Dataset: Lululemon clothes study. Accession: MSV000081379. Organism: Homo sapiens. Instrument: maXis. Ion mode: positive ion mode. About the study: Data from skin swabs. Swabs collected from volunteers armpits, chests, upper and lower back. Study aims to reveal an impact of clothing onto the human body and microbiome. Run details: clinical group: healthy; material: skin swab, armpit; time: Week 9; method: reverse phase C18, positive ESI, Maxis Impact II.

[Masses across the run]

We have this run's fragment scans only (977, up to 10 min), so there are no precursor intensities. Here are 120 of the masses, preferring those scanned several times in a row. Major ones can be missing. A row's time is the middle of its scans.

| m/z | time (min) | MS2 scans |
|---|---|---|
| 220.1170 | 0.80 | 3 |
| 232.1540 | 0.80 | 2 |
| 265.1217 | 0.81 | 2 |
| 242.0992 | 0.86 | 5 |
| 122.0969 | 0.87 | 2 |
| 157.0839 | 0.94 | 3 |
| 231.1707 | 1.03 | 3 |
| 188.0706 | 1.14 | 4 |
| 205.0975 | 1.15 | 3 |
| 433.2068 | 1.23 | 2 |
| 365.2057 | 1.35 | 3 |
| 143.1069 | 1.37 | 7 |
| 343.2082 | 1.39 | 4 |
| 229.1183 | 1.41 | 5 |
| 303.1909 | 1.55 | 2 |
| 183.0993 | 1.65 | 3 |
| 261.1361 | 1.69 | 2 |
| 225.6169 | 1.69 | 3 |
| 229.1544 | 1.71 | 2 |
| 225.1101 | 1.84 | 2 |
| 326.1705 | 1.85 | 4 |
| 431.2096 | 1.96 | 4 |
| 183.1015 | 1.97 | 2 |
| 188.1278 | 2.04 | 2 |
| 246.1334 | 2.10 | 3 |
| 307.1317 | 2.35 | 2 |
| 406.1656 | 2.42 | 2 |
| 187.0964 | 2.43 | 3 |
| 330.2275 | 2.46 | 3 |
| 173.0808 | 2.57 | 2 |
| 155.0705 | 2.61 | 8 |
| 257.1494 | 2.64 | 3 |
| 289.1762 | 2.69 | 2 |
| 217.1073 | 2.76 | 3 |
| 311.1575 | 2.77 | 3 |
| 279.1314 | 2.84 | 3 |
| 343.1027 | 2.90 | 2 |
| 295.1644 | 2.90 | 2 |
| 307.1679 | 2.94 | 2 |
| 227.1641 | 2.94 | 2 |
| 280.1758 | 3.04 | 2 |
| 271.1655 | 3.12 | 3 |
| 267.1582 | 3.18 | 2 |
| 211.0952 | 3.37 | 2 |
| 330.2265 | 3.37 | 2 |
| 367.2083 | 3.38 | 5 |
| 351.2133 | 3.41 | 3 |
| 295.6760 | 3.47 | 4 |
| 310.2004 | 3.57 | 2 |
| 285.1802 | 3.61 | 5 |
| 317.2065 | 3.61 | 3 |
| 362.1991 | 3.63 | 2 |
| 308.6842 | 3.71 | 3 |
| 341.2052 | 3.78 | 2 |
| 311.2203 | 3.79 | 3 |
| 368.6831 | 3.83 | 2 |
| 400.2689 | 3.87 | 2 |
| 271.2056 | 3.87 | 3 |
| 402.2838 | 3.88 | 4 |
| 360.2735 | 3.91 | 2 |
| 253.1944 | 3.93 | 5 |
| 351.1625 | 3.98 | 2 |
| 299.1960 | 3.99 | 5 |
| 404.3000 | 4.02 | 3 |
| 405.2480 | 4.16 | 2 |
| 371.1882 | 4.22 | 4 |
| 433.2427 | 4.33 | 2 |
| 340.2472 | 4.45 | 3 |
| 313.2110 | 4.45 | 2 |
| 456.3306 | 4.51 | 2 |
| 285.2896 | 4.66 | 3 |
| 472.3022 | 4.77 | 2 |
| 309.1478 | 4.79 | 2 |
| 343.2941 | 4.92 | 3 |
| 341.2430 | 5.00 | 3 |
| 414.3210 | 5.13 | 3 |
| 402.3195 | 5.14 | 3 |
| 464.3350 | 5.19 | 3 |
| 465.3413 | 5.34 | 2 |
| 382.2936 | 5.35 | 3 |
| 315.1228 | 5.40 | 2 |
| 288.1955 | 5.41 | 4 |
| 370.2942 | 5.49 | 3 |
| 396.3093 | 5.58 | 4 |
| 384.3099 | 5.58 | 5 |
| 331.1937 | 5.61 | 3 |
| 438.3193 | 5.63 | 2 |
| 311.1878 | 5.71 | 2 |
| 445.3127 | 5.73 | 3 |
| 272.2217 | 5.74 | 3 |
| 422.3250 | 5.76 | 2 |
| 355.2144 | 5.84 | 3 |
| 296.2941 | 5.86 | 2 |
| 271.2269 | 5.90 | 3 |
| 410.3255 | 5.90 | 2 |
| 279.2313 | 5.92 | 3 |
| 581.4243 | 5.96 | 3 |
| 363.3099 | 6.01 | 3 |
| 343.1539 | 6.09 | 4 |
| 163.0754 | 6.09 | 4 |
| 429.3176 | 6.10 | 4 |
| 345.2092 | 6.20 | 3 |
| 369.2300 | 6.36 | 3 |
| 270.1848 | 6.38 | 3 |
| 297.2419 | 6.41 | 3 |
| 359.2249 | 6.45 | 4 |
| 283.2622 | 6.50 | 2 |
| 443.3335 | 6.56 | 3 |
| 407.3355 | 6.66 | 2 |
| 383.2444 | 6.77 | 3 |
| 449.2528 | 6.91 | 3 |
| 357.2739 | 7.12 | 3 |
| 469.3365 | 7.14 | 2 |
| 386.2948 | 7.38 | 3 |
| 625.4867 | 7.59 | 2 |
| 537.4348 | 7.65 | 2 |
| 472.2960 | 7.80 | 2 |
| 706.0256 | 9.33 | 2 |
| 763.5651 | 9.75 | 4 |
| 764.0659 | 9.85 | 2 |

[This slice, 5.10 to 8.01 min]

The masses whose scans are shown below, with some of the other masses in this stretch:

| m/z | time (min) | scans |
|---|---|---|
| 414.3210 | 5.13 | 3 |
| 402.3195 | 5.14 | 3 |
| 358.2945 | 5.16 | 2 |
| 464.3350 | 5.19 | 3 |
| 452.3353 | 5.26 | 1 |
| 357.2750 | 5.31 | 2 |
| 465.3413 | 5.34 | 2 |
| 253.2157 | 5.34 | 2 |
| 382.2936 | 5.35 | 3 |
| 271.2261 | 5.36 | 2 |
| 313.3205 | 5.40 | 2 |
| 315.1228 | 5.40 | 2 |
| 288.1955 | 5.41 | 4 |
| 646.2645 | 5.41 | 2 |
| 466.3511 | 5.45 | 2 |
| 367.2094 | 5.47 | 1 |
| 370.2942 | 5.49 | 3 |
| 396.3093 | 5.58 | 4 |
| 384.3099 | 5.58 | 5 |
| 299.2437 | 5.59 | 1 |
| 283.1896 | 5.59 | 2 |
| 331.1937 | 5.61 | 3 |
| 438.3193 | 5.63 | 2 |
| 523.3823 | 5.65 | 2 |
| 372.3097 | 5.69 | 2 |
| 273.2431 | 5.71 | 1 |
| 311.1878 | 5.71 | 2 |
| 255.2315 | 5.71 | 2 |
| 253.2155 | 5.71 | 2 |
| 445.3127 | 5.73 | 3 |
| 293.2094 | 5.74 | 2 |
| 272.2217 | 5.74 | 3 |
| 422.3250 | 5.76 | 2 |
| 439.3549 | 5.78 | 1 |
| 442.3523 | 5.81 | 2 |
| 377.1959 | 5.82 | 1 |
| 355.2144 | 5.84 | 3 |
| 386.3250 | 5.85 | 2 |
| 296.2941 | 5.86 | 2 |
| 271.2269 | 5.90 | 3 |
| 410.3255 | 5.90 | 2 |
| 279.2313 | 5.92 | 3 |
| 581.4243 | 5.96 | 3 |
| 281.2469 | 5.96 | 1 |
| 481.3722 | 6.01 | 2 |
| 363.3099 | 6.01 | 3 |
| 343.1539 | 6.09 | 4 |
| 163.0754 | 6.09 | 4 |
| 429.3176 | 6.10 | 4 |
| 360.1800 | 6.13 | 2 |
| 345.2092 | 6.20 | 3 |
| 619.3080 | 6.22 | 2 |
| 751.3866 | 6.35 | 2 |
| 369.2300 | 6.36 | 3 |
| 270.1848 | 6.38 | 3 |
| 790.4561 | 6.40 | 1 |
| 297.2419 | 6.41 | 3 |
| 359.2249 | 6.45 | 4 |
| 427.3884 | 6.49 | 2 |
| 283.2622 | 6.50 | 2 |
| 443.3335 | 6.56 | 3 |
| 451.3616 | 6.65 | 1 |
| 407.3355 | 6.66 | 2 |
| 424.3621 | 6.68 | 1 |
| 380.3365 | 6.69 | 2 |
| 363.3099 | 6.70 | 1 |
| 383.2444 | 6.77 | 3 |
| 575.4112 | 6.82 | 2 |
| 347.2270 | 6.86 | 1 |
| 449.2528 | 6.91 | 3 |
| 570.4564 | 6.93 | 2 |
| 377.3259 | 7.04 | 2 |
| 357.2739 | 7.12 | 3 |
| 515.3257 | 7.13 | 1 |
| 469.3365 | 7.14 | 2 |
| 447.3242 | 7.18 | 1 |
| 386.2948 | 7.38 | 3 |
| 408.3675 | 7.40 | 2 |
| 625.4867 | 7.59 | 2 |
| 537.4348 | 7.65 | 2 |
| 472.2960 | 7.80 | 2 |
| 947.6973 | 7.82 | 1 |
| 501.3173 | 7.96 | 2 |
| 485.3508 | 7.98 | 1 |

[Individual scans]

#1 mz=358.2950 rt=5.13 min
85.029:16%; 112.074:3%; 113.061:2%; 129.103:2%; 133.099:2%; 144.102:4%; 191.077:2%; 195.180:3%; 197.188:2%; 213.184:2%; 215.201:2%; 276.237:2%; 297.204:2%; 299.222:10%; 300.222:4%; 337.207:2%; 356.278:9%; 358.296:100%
Fragments are those of a acylcarnitine. Mass fits CAR 13:0, C20H39NO4, as [M+H]+.
Annotated peaks: 85.029 C4H5O2+ | 112.074 C6H10NO+ | 113.061 C6H9O2+ | 144.102 C7H14NO2+ | 197.188 C13H25O+ (loss of C7H15NO3) | 213.184 C13H25O2+ (loss of C7H15NO2) | 215.201 C13H27O2+ (loss of C7H13NO2) | 299.222 C17H31O4+ (loss of C3H9N) | 358.296 C20H40NO4+ (precursor)

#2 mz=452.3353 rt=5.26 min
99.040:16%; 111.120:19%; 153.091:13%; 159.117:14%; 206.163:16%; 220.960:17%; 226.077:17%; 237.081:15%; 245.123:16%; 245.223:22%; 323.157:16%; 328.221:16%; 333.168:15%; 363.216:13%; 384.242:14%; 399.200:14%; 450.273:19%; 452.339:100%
Best ion formula, uncertain: C26H46NO5+. A better scan would help confirm this. Some main peaks are unassigned, so the spectrum may be mixed.

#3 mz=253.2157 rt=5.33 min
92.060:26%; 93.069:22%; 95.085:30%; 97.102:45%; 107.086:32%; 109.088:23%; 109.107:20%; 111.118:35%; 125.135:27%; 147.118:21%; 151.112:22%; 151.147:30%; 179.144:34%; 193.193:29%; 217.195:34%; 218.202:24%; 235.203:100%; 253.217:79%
The ion is C16H29O2+.
Annotated peaks: 93.069 C7H9+ (loss of C9H20O2) | 95.085 C7H11+ (loss of C9H18O2) | 97.102 C7H13+ (loss of C9H16O2) | 107.086 C8H11+ (loss of C8H18O2) | 111.118 C8H15+ (loss of C8H14O2) | 151.112 C10H15O+ (loss of C6H14O) | 151.147 C11H19+ (loss of C5H10O2) | 179.144 C12H19O+ (loss of C4H10O) | 217.195 C16H25+ (loss of 2 H2O) | 235.203 C16H27O+ (loss of H2O) | 253.217 C16H29O2+ (precursor)

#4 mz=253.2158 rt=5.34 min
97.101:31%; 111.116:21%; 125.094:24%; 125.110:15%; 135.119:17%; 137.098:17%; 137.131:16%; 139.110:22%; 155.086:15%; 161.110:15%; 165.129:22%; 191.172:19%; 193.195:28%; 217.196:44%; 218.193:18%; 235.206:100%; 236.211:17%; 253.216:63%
The ion is C16H29O2+.
Annotated peaks: 97.101 C7H13+ (loss of C9H16O2) | 111.116 C8H15+ (loss of C8H14O2) | 125.094 C8H13O+ (loss of C8H16O) | 135.119 C10H15+ (loss of C6H14O2) | 137.098 C9H13O+ (loss of C7H16O) | 165.129 C11H17O+ (loss of C5H12O) | 193.195 C14H25+ (loss of C2H4O2) | 217.196 C16H25+ (loss of 2 H2O) | 235.206 C16H27O+ (loss of H2O) | 253.216 C16H29O2+ (precursor)

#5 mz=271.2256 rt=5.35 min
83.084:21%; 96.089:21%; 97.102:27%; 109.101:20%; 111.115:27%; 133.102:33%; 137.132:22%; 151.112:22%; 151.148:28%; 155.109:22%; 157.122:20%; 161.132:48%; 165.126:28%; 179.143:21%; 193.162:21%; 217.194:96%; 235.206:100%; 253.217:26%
The ion is C16H31O3+.
Annotated peaks: 83.084 C6H11+ (loss of C10H20O3) | 97.102 C7H13+ (loss of C9H18O3) | 109.101 C8H13+ (loss of C8H18O3) | 133.102 C10H13+ | 137.132 C10H17+ (loss of C6H14O3) | 151.148 C11H19+ (loss of C5H12O3) | 157.122 C9H17O2+ (loss of C7H14O) | 217.194 C16H25+ (loss of 3 H2O) | 235.206 C16H27O+ (loss of 2 H2O) | 253.217 C16H29O2+ (loss of H2O)

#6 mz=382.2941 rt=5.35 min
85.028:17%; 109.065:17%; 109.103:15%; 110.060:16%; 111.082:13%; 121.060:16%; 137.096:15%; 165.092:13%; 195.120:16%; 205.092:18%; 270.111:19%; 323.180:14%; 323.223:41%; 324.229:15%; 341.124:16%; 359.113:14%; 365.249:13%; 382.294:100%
[M+H]+ of CAR 15:2, C22H39NO4 (rule-based lipid annotation).
Annotated peaks: 85.028 C4H5O2+ | 109.065 C7H9O+ | 109.103 C8H13+ | 110.060 C6H8NO+ | 111.082 C7H11O+ | 137.096 C9H13O+ | 165.092 C10H13O2+ | 323.223 C19H31O4+ (loss of C3H9N) | 382.294 C22H40NO4+ (precursor)

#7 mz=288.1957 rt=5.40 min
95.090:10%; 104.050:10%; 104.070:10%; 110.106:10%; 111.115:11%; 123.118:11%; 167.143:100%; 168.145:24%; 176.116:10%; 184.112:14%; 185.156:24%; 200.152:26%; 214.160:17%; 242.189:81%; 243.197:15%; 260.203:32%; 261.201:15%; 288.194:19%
The ion is C18H26NO2+.
Annotated peaks: 104.050 C7H6N+ (loss of C11H20O2) | 104.070 C4H10NO2+ (loss of C14H16) | 111.115 C8H15+ (loss of C10H11NO2) | 123.118 C9H15+ (loss of C9H11NO2) | 167.143 C11H19O+ (loss of C7H7NO) | 184.112 C13H14N+ (loss of C5H12O2) | 214.160 C15H20N+ (loss of C3H6O2) | 242.189 C17H24N+ (loss of CH2O2) | 260.203 C17H26NO+ (loss of CO) | 288.194 C18H26NO2+ (precursor)

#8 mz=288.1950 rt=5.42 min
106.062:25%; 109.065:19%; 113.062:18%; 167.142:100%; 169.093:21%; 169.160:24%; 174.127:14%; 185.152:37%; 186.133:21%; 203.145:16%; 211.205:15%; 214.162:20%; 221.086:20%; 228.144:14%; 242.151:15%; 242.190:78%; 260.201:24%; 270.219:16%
The ion is C18H26NO2+.
Annotated peaks: 109.065 C7H9O+ (loss of C11H17NO) | 167.142 C11H19O+ (loss of C7H7NO) | 169.160 C11H21O+ (loss of C7H5NO) | 174.127 C12H16N+ (loss of C6H10O2) | 185.152 C11H21O2+ (loss of C7H5N) | 203.145 C14H19O+ (loss of C4H7NO) | 242.190 C17H24N+ (loss of CH2O2) | 260.201 C17H26NO+ (loss of CO)

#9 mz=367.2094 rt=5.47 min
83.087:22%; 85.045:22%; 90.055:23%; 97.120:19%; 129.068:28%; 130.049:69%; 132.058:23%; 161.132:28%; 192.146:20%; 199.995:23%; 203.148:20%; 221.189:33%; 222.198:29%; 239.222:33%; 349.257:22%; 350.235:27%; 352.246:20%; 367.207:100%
Small ions: 90.055 C3H8NO2+, 83.087 C6H11+.

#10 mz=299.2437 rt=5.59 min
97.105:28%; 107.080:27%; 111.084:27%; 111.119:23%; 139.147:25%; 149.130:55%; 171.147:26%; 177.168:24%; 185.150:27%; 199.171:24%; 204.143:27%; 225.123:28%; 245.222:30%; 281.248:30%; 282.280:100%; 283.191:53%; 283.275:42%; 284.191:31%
Small ions: 139.147 C10H19+, 107.080 C3H11N2O2+.

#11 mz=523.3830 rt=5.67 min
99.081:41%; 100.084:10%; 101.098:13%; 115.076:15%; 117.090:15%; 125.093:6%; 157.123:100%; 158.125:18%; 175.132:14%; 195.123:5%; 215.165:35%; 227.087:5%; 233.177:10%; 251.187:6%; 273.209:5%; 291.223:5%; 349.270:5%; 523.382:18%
C27H55O9+; most likely C27H54O9 as [M+H]+. No structure assigned. Likely class: Organooxygen compounds.
Annotated peaks: 99.081 C6H11O+ | 101.098 C6H13O+ | 115.076 C6H11O2+ | 117.090 C6H13O2+ | 157.123 C9H17O2+ | 175.132 C9H19O3+ | 195.123 C8H19O5+ | 215.165 C12H23O3+ | 233.177 C12H25O4+ | 251.187 C12H27O5+ | 273.209 C15H29O4+ | 523.382 C27H55O9+ (precursor)
Ranked candidates for C27H54O9 [M+H]+: C=CCOCC(C)OCC(C)OCC(C)OCC(C)OCC(C)OCC(C)OCC(C)OCC(C)O (in silico), p=0.14 | C=CCOC(C)COC(C)COC(C)COC(C)COC(C)COC(C)COC(C)COC(C)CO (in silico), p=0.04 | none of these, p=0.82

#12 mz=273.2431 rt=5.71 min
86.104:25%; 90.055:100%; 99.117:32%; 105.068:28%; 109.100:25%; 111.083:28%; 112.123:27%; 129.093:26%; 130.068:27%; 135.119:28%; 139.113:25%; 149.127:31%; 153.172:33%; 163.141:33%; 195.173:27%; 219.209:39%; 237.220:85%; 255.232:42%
Best ion formula, uncertain: C16H33O3+. Some main peaks are unassigned, so the spectrum may be mixed.

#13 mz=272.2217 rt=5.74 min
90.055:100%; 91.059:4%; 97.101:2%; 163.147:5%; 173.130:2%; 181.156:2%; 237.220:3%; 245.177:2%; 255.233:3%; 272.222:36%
The ion is C15H30NO3+.
Annotated peaks: 90.055 C3H8NO2+ (loss of C12H22O) | 163.147 C12H19+ | 272.222 C15H30NO3+ (precursor)

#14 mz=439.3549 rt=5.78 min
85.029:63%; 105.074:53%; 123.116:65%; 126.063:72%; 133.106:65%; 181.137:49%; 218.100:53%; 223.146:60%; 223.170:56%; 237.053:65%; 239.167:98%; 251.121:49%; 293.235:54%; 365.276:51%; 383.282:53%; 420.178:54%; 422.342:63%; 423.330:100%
Best ion formula, uncertain: C30H47O2+. Some main peaks are unassigned, so the spectrum may be mixed.

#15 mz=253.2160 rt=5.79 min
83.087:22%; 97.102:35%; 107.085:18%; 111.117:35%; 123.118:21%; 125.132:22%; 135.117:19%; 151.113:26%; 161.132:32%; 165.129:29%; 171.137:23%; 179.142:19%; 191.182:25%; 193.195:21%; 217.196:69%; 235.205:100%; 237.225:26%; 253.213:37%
The ion is C16H29O2+.
Annotated peaks: 83.087 C6H11+ (loss of C10H18O2) | 97.102 C7H13+ (loss of C9H16O2) | 107.085 C8H11+ (loss of C8H18O2) | 111.117 C8H15+ (loss of C8H14O2) | 123.118 C9H15+ (loss of C7H14O2) | 125.132 C9H17+ (loss of C7H12O2) | 135.117 C10H15+ (loss of C6H14O2) | 151.113 C10H15O+ (loss of C6H14O) | 165.129 C11H17O+ (loss of C5H12O) | 171.137 C10H19O2+ (loss of C6H10) | 179.142 C12H19O+ (loss of C4H10O) | 191.182 C14H23+ (loss of C2H6O2) | 193.195 C14H25+ (loss of C2H4O2) | 217.196 C16H25+ (loss of 2 H2O) | 235.205 C16H27O+ (loss of H2O)

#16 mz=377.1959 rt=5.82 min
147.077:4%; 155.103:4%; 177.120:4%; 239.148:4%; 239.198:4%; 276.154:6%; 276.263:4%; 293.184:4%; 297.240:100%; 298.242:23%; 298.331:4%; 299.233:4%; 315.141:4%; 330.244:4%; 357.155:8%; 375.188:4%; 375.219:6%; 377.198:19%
C16H34NaO6S+; most likely C16H34O6S as [M+Na]+. No structure assigned.
Annotated peaks: 239.198 C13H28NaO2+ (loss of C3H6O4S) | 297.240 C16H34NaO3+ (loss of SO3) | 377.198 C16H34NaO6S+ (precursor)
Ranked candidates for C16H34O6S [M+Na]+: 2-(2-dodecoxyethoxy)ethyl hydrogen sulfate, CCCCCCCCCCCCOCCOCCOS(=O)(=O)O, p=0.46 | none of these, p=0.54

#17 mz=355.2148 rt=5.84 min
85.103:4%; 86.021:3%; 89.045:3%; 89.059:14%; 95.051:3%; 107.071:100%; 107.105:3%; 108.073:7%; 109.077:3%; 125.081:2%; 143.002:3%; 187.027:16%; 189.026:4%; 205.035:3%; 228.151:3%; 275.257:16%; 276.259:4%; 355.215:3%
Elutes with scan 16, and together they fit one molecule, C16H34O6S, as [M+Na]+ there and [M+H]+ here. Likely 2-(2-dodecoxyethoxy)ethyl hydrogen sulfate, CCCCCCCCCCCCOCCOCCOS(=O)(=O)O or a close isomer (C16H34O6S, [M+H]+).
Annotated peaks: 89.059 C4H9O2+ | 107.071 C4H11O3+ | 187.027 C4H11O6S+ (loss of C12H24) | 275.257 C16H35O3+ (loss of SO3) | 355.215 C16H35O6S+ (precursor)

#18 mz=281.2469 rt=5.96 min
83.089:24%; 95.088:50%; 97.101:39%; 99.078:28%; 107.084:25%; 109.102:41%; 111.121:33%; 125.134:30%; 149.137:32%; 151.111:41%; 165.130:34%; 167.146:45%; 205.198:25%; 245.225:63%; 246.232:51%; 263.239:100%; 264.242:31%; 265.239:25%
The ion is C18H33O2+. Some main peaks are unassigned, so the spectrum may be mixed.

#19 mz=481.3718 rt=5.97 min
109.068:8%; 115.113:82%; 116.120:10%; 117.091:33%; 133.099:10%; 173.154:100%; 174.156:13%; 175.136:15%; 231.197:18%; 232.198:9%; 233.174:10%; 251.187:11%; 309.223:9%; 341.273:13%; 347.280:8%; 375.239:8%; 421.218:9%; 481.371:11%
C25H53O8+; most likely C25H52O8 as [M+H]+. No structure assigned.
Annotated peaks: 115.113 C7H15O+ | 117.091 C6H13O2+ | 173.154 C10H21O2+ | 231.197 C13H27O3+ | 233.174 C12H25O4+ | 251.187 C12H27O5+ | 347.280 C19H39O5+ (loss of C6H14O3) | 481.371 C25H53O8+ (precursor)
Ranked candidates for C25H52O8 [M+H]+: CCCCOCC(C)OCC(C)OCC(C)OCC(C)OCC(C)OCC(C)OCC(C)O, p=0.15 | CC(C)COC(C)COC(C)COC(C)COC(C)COC(C)COC(C)COC(C)CO, p=0.15 | CCCCOC(C)COC(C)COC(C)COC(C)COC(C)COC(C)COC(C)CO, p=0.06 | CCC(C)OCC(C)OCC(C)OCC(C)OCC(C)OCC(C)OCC(C)OCC(C)O, p=0.04 | none of these, p=0.60

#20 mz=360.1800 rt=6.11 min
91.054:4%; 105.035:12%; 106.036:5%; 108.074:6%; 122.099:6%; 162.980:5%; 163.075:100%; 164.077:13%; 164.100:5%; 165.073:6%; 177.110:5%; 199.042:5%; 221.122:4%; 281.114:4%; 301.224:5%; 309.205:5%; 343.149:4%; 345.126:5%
The ion is C20H26NO5+.
Annotated peaks: 105.035 C7H5O+ | 163.075 C10H11O2+ (loss of C10H15NO3) | 281.114 C18H17O3+

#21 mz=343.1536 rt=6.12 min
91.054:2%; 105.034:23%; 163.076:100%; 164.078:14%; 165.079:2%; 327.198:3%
Likely Di(propylene glycol) dibenzoate, CC(COCC(C)OC(=O)c1ccccc1)OC(=O)c1ccccc1 or a close isomer (C20H22O5, [M+H]+). A better scan would help confirm this.
Annotated peaks: 105.034 C7H5O+ | 163.076 C10H11O2+ (loss of C10H12O3)
Ranked candidates for C20H22O5 [M+H]+: Di(propylene glycol) dibenzoate, CC(COCC(C)OC(=O)c1ccccc1)OC(=O)c1ccccc1, p=0.44 | 3-(3-benzoyloxypropoxy)propyl benzoate, O=C(OCCCOCCCOC(=O)c1ccccc1)c1ccccc1, p=0.08 | 2-(2-benzoyloxypropoxy)propyl benzoate, CC(COC(=O)c1ccccc1)OCC(C)OC(=O)c1ccccc1, p=0.07 | none of these, p=0.41

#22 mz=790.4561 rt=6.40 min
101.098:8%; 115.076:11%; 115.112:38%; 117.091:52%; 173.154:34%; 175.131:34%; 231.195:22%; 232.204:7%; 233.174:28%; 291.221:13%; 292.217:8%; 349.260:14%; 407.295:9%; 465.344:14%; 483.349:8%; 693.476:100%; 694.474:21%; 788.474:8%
No confident match or formula.

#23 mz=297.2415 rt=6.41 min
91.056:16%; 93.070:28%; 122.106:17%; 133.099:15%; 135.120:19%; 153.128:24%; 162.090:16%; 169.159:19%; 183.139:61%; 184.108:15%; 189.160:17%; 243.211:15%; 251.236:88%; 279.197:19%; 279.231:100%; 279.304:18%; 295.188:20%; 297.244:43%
The ion is C18H33O3+.
Annotated peaks: 91.056 C7H7+ | 93.070 C7H9+ | 153.128 C10H17O+ (loss of C8H16O2) | 169.159 C11H21O+ (loss of C7H12O2) | 183.139 C11H19O2+ (loss of C7H14O) | 243.211 C18H27+ (loss of 3 H2O) | 251.236 C17H31O+ (loss of CH2O2) | 279.231 C18H31O2+ (loss of H2O) | 297.244 C18H33O3+ (precursor)

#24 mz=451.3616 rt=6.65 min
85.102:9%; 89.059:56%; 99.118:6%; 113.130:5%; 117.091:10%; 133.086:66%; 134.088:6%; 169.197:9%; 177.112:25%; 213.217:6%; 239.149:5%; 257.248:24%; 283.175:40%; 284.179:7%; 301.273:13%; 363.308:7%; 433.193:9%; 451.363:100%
C24H51O7+; most likely C24H50O7 as [M+H]+. No structure assigned. Likely class: Organooxygen compounds.
Annotated peaks: 85.102 C6H13+ | 99.118 C7H15+ | 117.091 C6H13O2+ | 169.197 C12H25+ | 239.149 C10H23O6+ | 257.248 C16H33O2+ (loss of C8H18O5) | 283.175 C12H27O7+ (loss of C12H24) | 301.273 C18H37O3+ (loss of C6H14O4) | 363.308 C20H43O5+ (loss of C4H8O2) | 451.363 C24H51O7+ (precursor)
Ranked candidates for C24H50O7 [M+H]+: Hexaethylene glycol monododecyl ether, CCCCCCCCCCCCOCCOCCOCCOCCOCCOCCO, p=0.46 | none of these, p=0.54

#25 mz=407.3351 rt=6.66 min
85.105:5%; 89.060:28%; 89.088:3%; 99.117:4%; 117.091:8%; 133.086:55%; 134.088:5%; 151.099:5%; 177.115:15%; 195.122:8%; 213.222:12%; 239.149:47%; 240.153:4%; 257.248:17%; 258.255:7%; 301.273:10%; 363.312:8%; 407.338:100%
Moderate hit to Laureth-5, CCCCCCCCCCCCOCCOCCOCCOCCOCCO; C22H46O6 as [M+H]+. The formula is firmer than the structure. Chain, branch and double-bond positions are not determined.
Annotated peaks: 99.117 C7H15+ | 117.091 C6H13O2+ | 195.122 C8H19O5+ | 239.149 C10H23O6+ (loss of C12H24) | 407.338 C22H47O6+ (precursor)

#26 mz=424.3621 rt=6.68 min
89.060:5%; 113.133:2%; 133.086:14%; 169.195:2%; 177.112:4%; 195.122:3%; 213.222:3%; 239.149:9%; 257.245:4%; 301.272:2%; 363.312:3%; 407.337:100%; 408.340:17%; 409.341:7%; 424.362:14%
Elutes with scan 25, and together they fit one molecule, C22H46O6, as [M+H]+ there and [M+NH4]+ here. Likely Laureth-5, CCCCCCCCCCCCOCCOCCOCCOCCOCCO or a close isomer (C22H46O6, [M+NH4]+). Likely class: Organooxygen compounds.
Annotated peaks: 239.149 C10H23O6+ (loss of C12H27N) | 407.337 C22H47O6+ (loss of NH3)

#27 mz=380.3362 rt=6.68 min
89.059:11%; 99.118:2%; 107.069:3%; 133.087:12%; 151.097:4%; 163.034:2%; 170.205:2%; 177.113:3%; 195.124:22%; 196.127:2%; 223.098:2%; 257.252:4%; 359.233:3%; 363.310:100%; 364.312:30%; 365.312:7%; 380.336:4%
Likely 3,6,9,12-Tetraoxatetracosan-1-ol, CCCCCCCCCCCCOCCOCCOCCOCCO or a close isomer (C20H42O5, [M+NH4]+).
Annotated peaks: 195.124 C8H19O5+ (loss of C12H27N) | 363.310 C20H43O5+ (loss of NH3) | 380.336 C20H46NO5+ (precursor)

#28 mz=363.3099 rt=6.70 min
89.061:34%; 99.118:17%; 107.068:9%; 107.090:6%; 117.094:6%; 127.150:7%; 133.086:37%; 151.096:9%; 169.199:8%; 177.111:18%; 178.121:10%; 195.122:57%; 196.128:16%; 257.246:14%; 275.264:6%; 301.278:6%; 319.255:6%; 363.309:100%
Elutes with scan 27, and the two masses fit one molecule, C20H42O5, as [M+NH4]+ there and [M+H]+ here. That would make the ion C20H43O5+.
Annotated peaks: 99.118 C7H15+ | 127.150 C9H19+ | 151.096 C6H15O4+ | 195.122 C8H19O5+ (loss of C12H24) | 257.246 C16H33O2+ (loss of C4H10O3) | 363.309 C20H43O5+ (precursor)

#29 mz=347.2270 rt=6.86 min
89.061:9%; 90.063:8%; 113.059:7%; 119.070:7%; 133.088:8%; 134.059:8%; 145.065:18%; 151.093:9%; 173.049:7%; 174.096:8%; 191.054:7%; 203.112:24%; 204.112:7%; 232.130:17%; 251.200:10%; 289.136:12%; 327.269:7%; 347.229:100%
Small ions: 89.061 C4H9O2+.

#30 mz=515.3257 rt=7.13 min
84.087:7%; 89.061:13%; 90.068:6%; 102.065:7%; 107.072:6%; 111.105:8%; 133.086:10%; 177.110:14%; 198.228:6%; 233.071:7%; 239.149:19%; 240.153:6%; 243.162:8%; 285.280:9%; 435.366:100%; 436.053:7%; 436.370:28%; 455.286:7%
Best ion formula, uncertain: C24H51O9S+. A better scan would help confirm this.
Annotated peaks: 89.061 C4H9O2+ | 107.072 C4H11O3+ | 133.086 C6H13O3+ | 285.280 C18H37O2+ | 435.366 C24H51O6+ (loss of SO3)
Ranked candidates for C24H50O9S [M+H]+: CCCCCCCCCCCCCCOCCOCCOCCOCCOCCOS(=O)(=O)O, p=0.27 | none of these, p=0.73

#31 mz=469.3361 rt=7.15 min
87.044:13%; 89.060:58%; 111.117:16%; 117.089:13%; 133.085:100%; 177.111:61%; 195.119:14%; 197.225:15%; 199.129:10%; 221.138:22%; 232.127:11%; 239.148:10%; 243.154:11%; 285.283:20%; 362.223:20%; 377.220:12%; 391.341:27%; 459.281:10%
Best ion formula, uncertain: C23H49O9+.
Annotated peaks: 87.044 C4H7O2+ | 89.060 C4H9O2+ | 111.117 C8H15+ | 133.085 C6H13O3+ | 177.111 C8H17O4+ | 195.119 C15H15+ | 197.225 C14H29+ | 221.138 C10H21O5+ | 239.148 C10H23O6+ | 391.341 C22H47O5+ (loss of CH2O4)
Ranked candidates for C23H48O9 [M+H]+: CCCCCCCOCCOCCOCCOCCOCCOCCOCCOCCO, p=0.18 | CCC(C)CCCOCCOCCOCCOCCOCCOCCOCCOCCO, p=0.04 | none of these, p=0.78

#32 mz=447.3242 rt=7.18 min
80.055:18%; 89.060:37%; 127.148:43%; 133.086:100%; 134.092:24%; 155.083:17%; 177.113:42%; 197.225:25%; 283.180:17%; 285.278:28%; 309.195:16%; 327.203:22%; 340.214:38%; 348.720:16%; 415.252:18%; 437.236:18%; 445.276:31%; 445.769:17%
Small ions: 127.148 C9H19+, 89.060 C4H9O2+.

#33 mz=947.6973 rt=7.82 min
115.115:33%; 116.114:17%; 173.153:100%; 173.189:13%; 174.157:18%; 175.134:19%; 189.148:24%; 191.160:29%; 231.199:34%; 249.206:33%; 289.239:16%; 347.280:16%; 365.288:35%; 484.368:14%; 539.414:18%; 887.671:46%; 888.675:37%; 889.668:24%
Neutral losses: C2H4O2 to 887.671. Small ions: 173.189 C11H25O+.

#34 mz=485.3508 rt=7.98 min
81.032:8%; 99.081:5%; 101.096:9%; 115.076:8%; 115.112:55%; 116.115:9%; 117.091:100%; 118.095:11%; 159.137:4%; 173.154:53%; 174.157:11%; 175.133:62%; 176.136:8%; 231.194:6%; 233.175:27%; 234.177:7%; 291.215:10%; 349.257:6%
Best ion formula, uncertain: C23H50NO9+. What was isolated is the M+1 isotope of that ion.

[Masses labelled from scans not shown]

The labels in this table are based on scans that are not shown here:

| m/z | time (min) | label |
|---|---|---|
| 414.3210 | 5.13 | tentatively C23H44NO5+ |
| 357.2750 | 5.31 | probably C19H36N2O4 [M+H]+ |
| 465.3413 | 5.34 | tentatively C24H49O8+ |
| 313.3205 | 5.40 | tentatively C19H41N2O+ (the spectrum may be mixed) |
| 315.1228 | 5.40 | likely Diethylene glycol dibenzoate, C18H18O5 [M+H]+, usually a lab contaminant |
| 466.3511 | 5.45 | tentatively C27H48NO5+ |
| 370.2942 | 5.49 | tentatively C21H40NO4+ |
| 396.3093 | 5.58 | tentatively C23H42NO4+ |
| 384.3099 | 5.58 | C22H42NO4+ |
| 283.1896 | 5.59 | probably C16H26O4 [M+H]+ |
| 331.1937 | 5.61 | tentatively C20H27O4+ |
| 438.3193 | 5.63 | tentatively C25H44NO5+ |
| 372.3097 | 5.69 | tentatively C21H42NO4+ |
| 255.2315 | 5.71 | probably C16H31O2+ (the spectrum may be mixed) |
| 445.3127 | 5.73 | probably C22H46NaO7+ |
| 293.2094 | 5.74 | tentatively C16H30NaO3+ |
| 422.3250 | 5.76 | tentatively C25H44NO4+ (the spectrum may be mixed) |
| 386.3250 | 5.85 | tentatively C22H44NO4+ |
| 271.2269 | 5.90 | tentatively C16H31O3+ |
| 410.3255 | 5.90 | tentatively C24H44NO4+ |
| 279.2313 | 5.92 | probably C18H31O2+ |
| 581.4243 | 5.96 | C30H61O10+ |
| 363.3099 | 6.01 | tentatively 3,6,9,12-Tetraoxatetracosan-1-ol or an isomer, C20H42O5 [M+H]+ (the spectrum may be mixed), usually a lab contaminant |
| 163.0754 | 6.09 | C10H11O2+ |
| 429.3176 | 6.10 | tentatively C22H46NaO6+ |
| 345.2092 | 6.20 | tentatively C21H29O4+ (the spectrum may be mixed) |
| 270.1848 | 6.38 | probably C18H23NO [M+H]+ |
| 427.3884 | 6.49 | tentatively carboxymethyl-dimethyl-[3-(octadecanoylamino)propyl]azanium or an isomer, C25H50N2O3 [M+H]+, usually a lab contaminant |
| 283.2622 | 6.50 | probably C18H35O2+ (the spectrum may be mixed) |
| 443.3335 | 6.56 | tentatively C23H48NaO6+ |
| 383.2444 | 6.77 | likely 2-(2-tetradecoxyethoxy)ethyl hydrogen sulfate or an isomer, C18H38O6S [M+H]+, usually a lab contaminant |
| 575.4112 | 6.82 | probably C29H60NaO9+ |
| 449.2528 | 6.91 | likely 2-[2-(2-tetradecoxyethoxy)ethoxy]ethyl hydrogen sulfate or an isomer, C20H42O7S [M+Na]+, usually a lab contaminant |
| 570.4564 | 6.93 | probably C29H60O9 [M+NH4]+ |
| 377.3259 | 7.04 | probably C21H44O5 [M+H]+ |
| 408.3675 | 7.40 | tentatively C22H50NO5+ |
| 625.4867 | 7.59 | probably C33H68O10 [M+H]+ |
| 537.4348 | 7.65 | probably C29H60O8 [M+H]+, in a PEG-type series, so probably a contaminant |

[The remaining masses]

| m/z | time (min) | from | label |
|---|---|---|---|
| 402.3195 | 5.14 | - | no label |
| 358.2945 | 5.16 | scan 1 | CAR 13:0, C20H39NO4 [M+H]+ |
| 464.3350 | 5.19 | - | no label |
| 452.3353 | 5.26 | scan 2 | tentatively C26H46NO5+ (the spectrum may be mixed) |
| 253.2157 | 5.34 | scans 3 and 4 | C16H29O2+ |
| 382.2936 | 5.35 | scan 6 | CAR 15:2, C22H39NO4 [M+H]+ |
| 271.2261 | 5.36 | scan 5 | C16H31O3+ |
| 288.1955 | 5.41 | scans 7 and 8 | C18H26NO2+ |
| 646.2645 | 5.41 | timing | probably [2M+NH4]+ of the molecule that gives 315.1228 (likely Diethylene glycol dibenzoate), usually a lab contaminant |
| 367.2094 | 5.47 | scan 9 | no label |
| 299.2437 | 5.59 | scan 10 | no label |
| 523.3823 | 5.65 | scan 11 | probably C27H54O9 [M+H]+ |
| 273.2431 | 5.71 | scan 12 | tentatively C16H33O3+ (the spectrum may be mixed) |
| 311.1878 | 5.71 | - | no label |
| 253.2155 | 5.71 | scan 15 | C16H29O2+ |
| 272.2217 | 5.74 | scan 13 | C15H30NO3+ |
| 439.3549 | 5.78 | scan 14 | tentatively C30H47O2+ (the spectrum may be mixed) |
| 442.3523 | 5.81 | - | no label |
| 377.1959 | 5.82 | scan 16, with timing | probably [M+Na]+ of the molecule that gives 355.2144 (likely 2-(2-dodecoxyethoxy)ethyl hydrogen sulfate or an isomer), usually a lab contaminant |
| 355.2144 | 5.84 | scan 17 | likely 2-(2-dodecoxyethoxy)ethyl hydrogen sulfate or an isomer, C16H34O6S [M+H]+, usually a lab contaminant |
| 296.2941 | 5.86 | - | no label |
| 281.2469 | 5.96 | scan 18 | probably C18H33O2+ (the spectrum may be mixed) |
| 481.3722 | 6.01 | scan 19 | probably C25H52O8 [M+H]+ |
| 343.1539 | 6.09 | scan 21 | likely Di(propylene glycol) dibenzoate or an isomer, C20H22O5 [M+H]+, usually a lab contaminant |
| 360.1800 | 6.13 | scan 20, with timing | probably [M+NH4]+ of the molecule that gives 343.1539 (likely Di(propylene glycol) dibenzoate or an isomer), usually a lab contaminant |
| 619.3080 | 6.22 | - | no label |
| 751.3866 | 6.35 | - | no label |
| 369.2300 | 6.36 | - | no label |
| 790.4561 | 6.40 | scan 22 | no label |
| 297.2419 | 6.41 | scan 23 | C18H33O3+ |
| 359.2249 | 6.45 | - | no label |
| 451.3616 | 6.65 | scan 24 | probably C24H50O7 [M+H]+, in a PEG-type series, so probably a contaminant |
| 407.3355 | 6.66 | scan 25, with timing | probably [M+H]+ of the molecule that gives 424.3621 (likely Laureth-5 or an isomer), usually a lab contaminant |
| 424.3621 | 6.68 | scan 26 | likely Laureth-5 or an isomer, C22H46O6 [M+NH4]+, usually a lab contaminant |
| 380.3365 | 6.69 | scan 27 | likely 3,6,9,12-Tetraoxatetracosan-1-ol or an isomer, C20H42O5 [M+NH4]+, usually a lab contaminant |
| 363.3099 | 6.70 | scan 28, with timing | probably [M+H]+ of the molecule that gives 380.3365 (likely 3,6,9,12-Tetraoxatetracosan-1-ol or an isomer), usually a lab contaminant |
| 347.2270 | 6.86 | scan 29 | no label |
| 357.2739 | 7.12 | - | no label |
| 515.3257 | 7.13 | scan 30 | tentatively C24H51O9S+ |
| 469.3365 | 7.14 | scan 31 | tentatively C23H49O9+ |
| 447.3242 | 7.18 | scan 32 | no label |
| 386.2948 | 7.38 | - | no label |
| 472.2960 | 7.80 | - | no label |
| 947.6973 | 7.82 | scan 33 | no label |
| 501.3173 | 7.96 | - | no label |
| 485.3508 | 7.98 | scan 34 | perhaps an isotope peak of C23H50NO9+ |

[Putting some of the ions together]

- At 5.40 min, 2 masses probably come from one molecule, likely Diethylene glycol dibenzoate (C18H18O5), usually a lab contaminant: 315.1228 [M+H]+ and 646.2645 [2M+NH4]+.
- At 5.84 min, 2 masses probably come from one molecule, likely 2-(2-dodecoxyethoxy)ethyl hydrogen sulfate or an isomer (C16H34O6S), usually a lab contaminant: 355.2144 [M+H]+ and 377.1959 [M+Na]+.
- At 6.09 min, 2 masses probably come from one molecule, likely Di(propylene glycol) dibenzoate or an isomer (C20H22O5), usually a lab contaminant: 343.1539 [M+H]+ and 360.1800 [M+NH4]+.
- At 6.68 min, 2 masses probably come from one molecule, likely Laureth-5 or an isomer (C22H46O6), usually a lab contaminant: 424.3621 [M+NH4]+ and 407.3355 [M+H]+.
- At 6.69 min, 2 masses probably come from one molecule, likely 3,6,9,12-Tetraoxatetracosan-1-ol or an isomer (C20H42O5), usually a lab contaminant: 380.3365 [M+NH4]+ and 363.3099 [M+H]+.